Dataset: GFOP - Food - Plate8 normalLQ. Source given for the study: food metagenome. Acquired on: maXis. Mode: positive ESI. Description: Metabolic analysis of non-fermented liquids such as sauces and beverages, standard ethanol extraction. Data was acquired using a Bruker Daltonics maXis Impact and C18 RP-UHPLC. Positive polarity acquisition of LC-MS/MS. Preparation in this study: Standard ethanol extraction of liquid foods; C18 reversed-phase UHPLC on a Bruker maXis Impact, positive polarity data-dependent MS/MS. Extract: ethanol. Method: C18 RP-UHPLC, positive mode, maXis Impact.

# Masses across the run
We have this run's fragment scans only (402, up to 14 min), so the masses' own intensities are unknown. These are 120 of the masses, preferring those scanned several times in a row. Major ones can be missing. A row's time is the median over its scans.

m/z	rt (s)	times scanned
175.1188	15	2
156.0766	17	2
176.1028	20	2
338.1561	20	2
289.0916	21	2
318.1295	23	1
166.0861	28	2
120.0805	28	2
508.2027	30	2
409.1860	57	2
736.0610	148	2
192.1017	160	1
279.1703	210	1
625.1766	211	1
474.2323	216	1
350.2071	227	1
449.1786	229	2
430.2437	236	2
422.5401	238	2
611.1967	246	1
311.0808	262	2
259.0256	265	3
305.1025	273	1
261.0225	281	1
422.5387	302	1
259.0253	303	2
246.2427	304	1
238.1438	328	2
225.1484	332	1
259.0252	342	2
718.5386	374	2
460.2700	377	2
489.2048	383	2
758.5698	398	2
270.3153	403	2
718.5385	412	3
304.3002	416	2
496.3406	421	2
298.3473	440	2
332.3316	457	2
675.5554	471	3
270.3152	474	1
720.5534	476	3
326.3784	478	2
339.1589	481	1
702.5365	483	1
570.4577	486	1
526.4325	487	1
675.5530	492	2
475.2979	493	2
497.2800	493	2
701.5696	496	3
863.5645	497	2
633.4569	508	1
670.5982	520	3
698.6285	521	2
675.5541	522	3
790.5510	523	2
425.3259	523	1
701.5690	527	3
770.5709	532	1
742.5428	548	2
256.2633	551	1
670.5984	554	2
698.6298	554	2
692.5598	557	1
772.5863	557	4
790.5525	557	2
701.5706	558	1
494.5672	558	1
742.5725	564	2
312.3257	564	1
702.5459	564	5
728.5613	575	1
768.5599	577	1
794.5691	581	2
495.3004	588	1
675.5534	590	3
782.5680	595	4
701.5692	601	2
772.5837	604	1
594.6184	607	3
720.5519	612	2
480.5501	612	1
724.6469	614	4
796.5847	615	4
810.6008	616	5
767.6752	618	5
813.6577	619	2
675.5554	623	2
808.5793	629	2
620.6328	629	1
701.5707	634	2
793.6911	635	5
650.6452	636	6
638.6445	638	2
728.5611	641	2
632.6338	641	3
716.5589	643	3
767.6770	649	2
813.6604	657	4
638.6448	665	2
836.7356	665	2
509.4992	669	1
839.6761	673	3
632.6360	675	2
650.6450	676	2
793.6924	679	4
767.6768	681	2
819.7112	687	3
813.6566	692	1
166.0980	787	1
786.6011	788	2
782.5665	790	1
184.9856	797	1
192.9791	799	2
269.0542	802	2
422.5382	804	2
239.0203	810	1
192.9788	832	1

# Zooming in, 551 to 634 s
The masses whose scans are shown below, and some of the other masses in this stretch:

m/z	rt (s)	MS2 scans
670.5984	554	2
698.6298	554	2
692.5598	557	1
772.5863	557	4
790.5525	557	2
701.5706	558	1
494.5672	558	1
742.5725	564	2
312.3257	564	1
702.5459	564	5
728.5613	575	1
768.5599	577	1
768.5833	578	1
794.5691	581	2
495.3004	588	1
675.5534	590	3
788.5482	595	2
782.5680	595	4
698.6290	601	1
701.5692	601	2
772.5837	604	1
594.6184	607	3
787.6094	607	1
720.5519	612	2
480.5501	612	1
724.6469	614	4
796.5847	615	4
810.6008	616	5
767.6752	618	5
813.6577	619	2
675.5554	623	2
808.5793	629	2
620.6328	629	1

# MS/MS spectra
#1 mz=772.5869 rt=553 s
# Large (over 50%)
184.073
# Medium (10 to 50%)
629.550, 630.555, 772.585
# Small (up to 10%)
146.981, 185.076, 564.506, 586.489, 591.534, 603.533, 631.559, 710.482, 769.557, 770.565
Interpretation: Ion C43H83NO8P+, likely [M+H]+ of C43H82NO8P; structure open. Likely class: Glycerophospholipids.
Peak assignments:
- 184.073: C5H15NO4P+
- 603.533: C39H71O4+
- 629.550: C41H73O4+
- 630.555: C37H77NO4P+
- 772.585: C43H83NO8P+ (precursor)

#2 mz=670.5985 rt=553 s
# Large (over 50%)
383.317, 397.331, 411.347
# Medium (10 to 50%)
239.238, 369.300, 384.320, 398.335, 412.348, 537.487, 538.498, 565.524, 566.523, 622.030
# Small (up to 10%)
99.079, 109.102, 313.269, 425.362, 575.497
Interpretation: Ion formula C40H80NO6+; adduct and structure open. Likely class: Glycerolipids.
Peak assignments:
- 109.102: C8H13+
- 369.300: C22H41O4+
- 383.317: C23H43O4+
- 397.331: C24H45O4+
- 411.347: C25H47O4+
- 425.362: C26H49O4+
- 537.487: C34H65O4+
- 538.498: C37H64NO+
- 565.524: C39H67NO+•

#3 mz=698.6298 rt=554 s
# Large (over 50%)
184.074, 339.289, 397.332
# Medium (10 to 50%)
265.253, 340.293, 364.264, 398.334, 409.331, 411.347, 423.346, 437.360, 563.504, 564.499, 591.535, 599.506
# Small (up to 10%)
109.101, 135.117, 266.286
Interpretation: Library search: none. No formula scored well. Small ions: 135.117 C10H15+, 109.101 C8H13+.

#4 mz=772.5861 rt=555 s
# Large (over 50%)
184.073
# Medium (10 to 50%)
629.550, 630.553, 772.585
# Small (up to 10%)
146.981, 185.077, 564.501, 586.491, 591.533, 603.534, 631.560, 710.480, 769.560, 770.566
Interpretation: Ion C43H83NO8P+, likely [M+H]+ of C43H82NO8P; structure open. Likely class: Glycerophospholipids.
Peak assignments:
- 184.073: C5H15NO4P+
- 629.550: C41H73O4+
- 772.585: C43H83NO8P+ (precursor)

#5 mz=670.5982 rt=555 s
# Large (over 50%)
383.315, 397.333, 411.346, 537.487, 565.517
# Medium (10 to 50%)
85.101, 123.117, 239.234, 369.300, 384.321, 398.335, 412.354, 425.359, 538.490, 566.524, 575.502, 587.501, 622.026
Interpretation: Level 3: TG 37:0 | C40H76O6 | [M+NH4]+. Only the total of carbons and double bonds is known.
Peak assignments:
- 85.101: C6H13+
- 123.117: C9H15+
- 369.300: C22H41O4+
- 383.315: C23H43O4+
- 411.346: C25H47O4+
- 537.487: C34H65O4+
- 565.517: C36H69O4+
- 575.502: C37H67O4+

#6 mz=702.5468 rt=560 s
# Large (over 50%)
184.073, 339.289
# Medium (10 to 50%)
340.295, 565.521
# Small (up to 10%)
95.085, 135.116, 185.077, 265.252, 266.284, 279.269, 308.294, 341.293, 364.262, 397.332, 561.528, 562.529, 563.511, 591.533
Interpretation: Ion formula C39H77NO7P+; adduct and structure open. Likely class: Glycerophospholipids.
Peak assignments:
- 184.073: C5H15NO4P+
- 265.252: C18H33O+
- 279.269: C19H35O+
- 339.289: C21H39O3+
- 397.332: C24H45O4+
- 562.529: C33H73NO3P+
- 565.521: C36H69O4+

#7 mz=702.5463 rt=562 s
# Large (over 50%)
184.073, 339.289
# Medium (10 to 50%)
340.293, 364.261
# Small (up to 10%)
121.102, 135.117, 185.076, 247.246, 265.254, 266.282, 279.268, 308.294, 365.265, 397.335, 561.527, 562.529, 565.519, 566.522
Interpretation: Ion formula C39H77NO7P+; adduct and structure open. Likely class: Glycerophospholipids.
Peak assignments:
- 135.117: C10H15+
- 184.073: C5H15NO4P+
- 279.268: C19H35O+
- 339.289: C21H39O3+
- 565.519: C36H69O4+

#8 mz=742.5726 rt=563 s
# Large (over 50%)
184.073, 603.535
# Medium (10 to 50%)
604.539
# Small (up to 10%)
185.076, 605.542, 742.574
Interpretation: [M+H]+ of PC O-34:3, C42H80NO7P (rule-based lipid annotation).
Peak assignments:
- 184.073: C5H15NO4P+
- 603.535: C39H71O4+
- 742.574: C42H81NO7P+ (precursor)

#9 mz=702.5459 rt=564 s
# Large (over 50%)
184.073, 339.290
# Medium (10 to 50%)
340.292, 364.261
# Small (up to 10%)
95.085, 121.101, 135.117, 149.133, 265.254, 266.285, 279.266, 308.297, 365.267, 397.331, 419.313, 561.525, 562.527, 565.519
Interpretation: Ion formula C39H77NO7P+; adduct and structure open.
Peak assignments:
- 121.101: C9H13+
- 184.073: C5H15NO4P+
- 266.285: C18H36N+
- 339.290: C21H39O3+
- 561.525: C37H69O3+
- 565.519: C36H69O4+

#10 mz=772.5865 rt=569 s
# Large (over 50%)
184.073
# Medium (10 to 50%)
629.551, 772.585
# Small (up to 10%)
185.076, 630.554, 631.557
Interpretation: Ion formula C43H83NO8P+; adduct and structure open. Likely class: Glycerophospholipids.
Peak assignments:
- 184.073: C5H15NO4P+
- 629.551: C41H73O4+
- 772.585: C43H83NO8P+ (precursor)

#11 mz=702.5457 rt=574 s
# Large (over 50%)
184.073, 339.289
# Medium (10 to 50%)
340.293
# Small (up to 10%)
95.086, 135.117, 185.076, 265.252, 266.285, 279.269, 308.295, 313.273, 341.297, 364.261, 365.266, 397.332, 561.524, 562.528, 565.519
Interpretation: Ion formula C39H77NO7P+; adduct and structure open. Likely class: Glycerophospholipids.
Peak assignments:
- 184.073: C5H15NO4P+
- 279.269: C19H35O+
- 339.289: C21H39O3+
- 561.524: C37H69O3+

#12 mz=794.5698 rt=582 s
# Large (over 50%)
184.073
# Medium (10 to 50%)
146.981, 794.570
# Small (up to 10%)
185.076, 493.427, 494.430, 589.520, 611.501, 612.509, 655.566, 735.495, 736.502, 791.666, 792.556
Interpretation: Ion formula probably C43H82NNaO8P+. Another ion of the same compound would help confirm this.
Peak assignments:
- 146.981: C2H5NaO4P+
- 493.427: C31H57O4+
- 589.520: C38H69O4+
- 735.495: C40H73NaO8P+
- 794.570: C43H82NNaO8P+ (precursor)

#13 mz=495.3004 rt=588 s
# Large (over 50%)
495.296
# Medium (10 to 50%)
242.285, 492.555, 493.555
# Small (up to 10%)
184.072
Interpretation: Ion formula C29H45NaO3P+; adduct and structure open. Another ion of the same compound would help confirm this.

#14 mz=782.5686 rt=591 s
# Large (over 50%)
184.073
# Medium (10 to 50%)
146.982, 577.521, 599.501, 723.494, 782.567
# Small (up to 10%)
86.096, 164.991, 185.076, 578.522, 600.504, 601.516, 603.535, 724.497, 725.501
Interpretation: Ion formula C42H82NNaO8P+; adduct and structure open. Likely class: Glycerophospholipids.
Peak assignments:
- 146.982: C2H5NaO4P+
- 723.494: C39H73NaO8P+
- 782.567: C42H82NNaO8P+ (precursor)

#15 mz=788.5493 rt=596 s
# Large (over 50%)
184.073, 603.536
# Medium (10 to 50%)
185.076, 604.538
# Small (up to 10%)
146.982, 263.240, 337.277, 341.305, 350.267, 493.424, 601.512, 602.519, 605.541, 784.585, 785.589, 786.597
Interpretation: Ion C42H79NO10P+, likely [M+H]+ of C42H78NO10P; structure open.
Peak assignments:
- 184.073: C5H15NO4P+
- 603.536: C39H71O4+

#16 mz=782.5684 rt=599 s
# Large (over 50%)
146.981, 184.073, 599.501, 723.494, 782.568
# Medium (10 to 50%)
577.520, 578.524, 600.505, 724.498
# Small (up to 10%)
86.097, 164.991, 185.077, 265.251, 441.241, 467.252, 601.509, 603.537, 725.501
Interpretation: Ion C42H82NNaO8P+, likely [M+Na]+ of C42H82NO8P; structure open. Likely class: Glycerophospholipids.
Peak assignments:
- 86.097: C5H12N+
- 146.981: C2H5NaO4P+
- 164.991: C2H7NaO5P+
- 467.252: C23H41NaO6P+
- 577.520: C37H69O4+
- 723.494: C39H73NaO8P+
- 782.568: C42H82NNaO8P+ (precursor)

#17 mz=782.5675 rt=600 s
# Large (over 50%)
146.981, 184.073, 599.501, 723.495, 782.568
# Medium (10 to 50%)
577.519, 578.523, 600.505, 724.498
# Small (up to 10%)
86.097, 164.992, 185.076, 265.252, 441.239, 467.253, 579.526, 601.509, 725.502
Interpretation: Ion C42H82NNaO8P+, likely [M+Na]+ of C42H82NO8P; structure open. Likely class: Glycerophospholipids.
Peak assignments:
- 86.097: C5H12N+
- 146.981: C2H5NaO4P+
- 164.992: C2H7NaO5P+
- 467.253: C23H41NaO6P+
- 577.519: C37H69O4+
- 723.495: C39H73NaO8P+
- 782.568: C42H82NNaO8P+ (precursor)

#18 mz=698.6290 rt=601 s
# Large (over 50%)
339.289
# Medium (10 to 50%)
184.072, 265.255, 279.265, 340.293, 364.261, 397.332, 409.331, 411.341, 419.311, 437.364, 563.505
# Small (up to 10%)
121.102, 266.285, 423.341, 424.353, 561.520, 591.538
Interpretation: Ion C42H84NO6+, likely [M+NH4]+ of C42H80O6; structure open.
Peak assignments:
- 266.285: C18H36N+
- 339.289: C21H39O3+
- 397.332: C24H45O4+

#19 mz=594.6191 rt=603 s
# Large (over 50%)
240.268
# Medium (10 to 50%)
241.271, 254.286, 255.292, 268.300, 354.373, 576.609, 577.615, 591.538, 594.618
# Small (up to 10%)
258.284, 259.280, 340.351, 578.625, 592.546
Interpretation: Ion formula probably C39H80NO2+.
Peak assignments:
- 240.268: C16H34N+
- 268.300: C18H38N+
- 354.373: C23H48NO+
- 576.609: C39H78NO+
- 594.618: C39H80NO2+ (precursor)

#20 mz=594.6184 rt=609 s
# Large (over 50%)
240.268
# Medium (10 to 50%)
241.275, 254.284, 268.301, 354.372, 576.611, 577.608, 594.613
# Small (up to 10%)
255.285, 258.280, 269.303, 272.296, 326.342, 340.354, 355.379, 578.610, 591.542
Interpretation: Ion formula probably C39H80NO2+.
Peak assignments:
- 240.268: C16H34N+
- 254.284: C17H36N+
- 258.280: C16H36NO+
- 272.296: C17H38NO+
- 326.342: C21H44NO+
- 354.372: C23H48NO+
- 594.613: C39H80NO2+ (precursor)

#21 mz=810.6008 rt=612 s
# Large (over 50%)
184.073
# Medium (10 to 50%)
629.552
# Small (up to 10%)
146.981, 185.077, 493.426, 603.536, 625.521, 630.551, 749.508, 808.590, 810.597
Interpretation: Ion C46H85NO8P+, likely [M+H]+ of C46H84NO8P; structure open. Likely class: Glycerophospholipids.
Peak assignments:
- 184.073: C5H15NO4P+
- 810.597: C46H85NO8P+ (precursor)

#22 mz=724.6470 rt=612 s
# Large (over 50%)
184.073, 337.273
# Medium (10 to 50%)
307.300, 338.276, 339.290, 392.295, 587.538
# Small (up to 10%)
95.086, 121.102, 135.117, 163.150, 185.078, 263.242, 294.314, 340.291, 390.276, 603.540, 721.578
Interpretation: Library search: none. No formula scored well. Small ions: 135.117 C10H15+, 121.102 C9H13+, 95.086 C7H11+.

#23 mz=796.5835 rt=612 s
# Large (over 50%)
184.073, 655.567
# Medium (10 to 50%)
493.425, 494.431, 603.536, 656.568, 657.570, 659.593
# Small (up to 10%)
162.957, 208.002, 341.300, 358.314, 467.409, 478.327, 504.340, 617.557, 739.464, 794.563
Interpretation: Ion formula C45H83NO8P+; adduct and structure open. Likely class: Glycerophospholipids.
Peak assignments:
- 184.073: C5H15NO4P+
- 467.409: C29H55O4+
- 478.327: C24H49NO6P+
- 493.425: C31H57O4+
- 655.567: C43H75O4+
- 659.593: C43H79O4+

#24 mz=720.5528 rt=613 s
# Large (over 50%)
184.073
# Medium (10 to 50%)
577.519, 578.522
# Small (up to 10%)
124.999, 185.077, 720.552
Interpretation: phosphatidylcholine; PC 31:0; C39H78NO8P; [M+H]+.
Peak assignments:
- 184.073: C5H15NO4P+
- 577.519: C37H69O4+
- 720.552: C39H79NO8P+ (precursor)

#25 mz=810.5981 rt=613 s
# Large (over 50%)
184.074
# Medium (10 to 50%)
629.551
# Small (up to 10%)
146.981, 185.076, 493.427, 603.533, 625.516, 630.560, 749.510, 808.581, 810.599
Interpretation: Ion C46H85NO8P+, likely [M+H]+ of C46H84NO8P; structure open. Likely class: Glycerophospholipids.
Peak assignments:
- 184.074: C5H15NO4P+
- 629.551: C41H73O4+
- 810.599: C46H85NO8P+ (precursor)

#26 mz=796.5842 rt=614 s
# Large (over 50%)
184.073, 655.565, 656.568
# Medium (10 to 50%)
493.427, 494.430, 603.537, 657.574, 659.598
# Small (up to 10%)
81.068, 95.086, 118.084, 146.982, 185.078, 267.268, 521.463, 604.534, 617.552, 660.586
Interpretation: Ion formula C45H83NO8P+; adduct and structure open. Likely class: Glycerophospholipids.
Peak assignments:
- 95.086: C7H11+
- 184.073: C5H15NO4P+
- 267.268: C18H35O+
- 655.565: C43H75O4+
- 659.598: C43H79O4+

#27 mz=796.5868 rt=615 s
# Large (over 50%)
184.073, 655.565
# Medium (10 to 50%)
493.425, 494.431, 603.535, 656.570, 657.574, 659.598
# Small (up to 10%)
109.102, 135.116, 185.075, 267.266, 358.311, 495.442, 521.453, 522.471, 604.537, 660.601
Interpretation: Ion formula C45H83NO8P+; adduct and structure open. Likely class: Glycerophospholipids.
Peak assignments:
- 109.102: C8H13+
- 135.116: C10H15+
- 184.073: C5H15NO4P+
- 358.311: C24H40NO+
- 493.425: C31H57O4+
- 495.442: C31H59O4+
- 521.453: C33H61O4+
- 603.535: C39H71O4+
- 655.565: C43H75O4+
- 659.598: C43H79O4+

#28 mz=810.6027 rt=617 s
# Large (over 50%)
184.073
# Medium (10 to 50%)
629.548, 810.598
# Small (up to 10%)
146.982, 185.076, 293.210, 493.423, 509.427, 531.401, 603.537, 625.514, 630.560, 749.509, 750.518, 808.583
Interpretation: Ion C46H85NO8P+, likely [M+H]+ of C46H84NO8P; structure open. Likely class: Glycerophospholipids.
Peak assignments:
- 184.073: C5H15NO4P+
- 625.514: C34H74O7P+
- 629.548: C41H73O4+
- 810.598: C46H85NO8P+ (precursor)

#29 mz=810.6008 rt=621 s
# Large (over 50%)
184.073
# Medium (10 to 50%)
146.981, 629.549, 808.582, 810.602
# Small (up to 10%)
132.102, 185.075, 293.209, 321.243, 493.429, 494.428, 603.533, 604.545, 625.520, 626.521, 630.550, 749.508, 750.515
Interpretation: Ion C46H85NO8P+, likely [M+H]+ of C46H84NO8P; structure open. Likely class: Glycerophospholipids.
Peak assignments:
- 184.073: C5H15NO4P+
- 603.533: C39H71O4+
- 629.549: C41H73O4+
- 810.602: C46H85NO8P+ (precursor)

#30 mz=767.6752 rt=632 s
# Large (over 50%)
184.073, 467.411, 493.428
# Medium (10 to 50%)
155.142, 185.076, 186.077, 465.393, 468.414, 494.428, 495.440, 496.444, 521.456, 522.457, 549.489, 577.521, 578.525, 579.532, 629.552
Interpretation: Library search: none. No formula scored well.

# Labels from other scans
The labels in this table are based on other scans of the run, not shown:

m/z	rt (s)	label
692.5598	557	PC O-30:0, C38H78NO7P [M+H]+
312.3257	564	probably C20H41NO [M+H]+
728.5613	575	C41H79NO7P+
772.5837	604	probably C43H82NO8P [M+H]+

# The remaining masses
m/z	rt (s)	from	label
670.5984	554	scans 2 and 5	TG 37:0, C40H76O6 [M+NH4]+
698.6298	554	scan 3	unknown
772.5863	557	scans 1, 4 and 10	probably C43H82NO8P [M+H]+
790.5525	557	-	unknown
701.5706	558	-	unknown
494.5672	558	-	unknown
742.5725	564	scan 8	PC O-34:3, C42H80NO7P [M+H]+
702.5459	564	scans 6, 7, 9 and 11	C39H77NO7P+
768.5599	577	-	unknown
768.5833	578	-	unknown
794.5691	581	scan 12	tentatively C43H82NNaO8P+
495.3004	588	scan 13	probably C29H45NaO3P+
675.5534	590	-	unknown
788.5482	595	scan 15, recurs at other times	probably C42H78NO10P [M+H]+ (perhaps background, or a peak's tail)
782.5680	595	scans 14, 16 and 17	probably C42H82NO8P [M+Na]+
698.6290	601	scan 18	probably C42H80O6 [M+NH4]+
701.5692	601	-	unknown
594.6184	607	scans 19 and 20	tentatively C39H80NO2+
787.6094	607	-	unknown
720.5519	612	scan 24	PC 31:0, C39H78NO8P [M+H]+
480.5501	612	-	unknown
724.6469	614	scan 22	unknown
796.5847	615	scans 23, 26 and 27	C45H83NO8P+
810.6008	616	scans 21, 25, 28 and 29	probably C46H84NO8P [M+H]+
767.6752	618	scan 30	unknown
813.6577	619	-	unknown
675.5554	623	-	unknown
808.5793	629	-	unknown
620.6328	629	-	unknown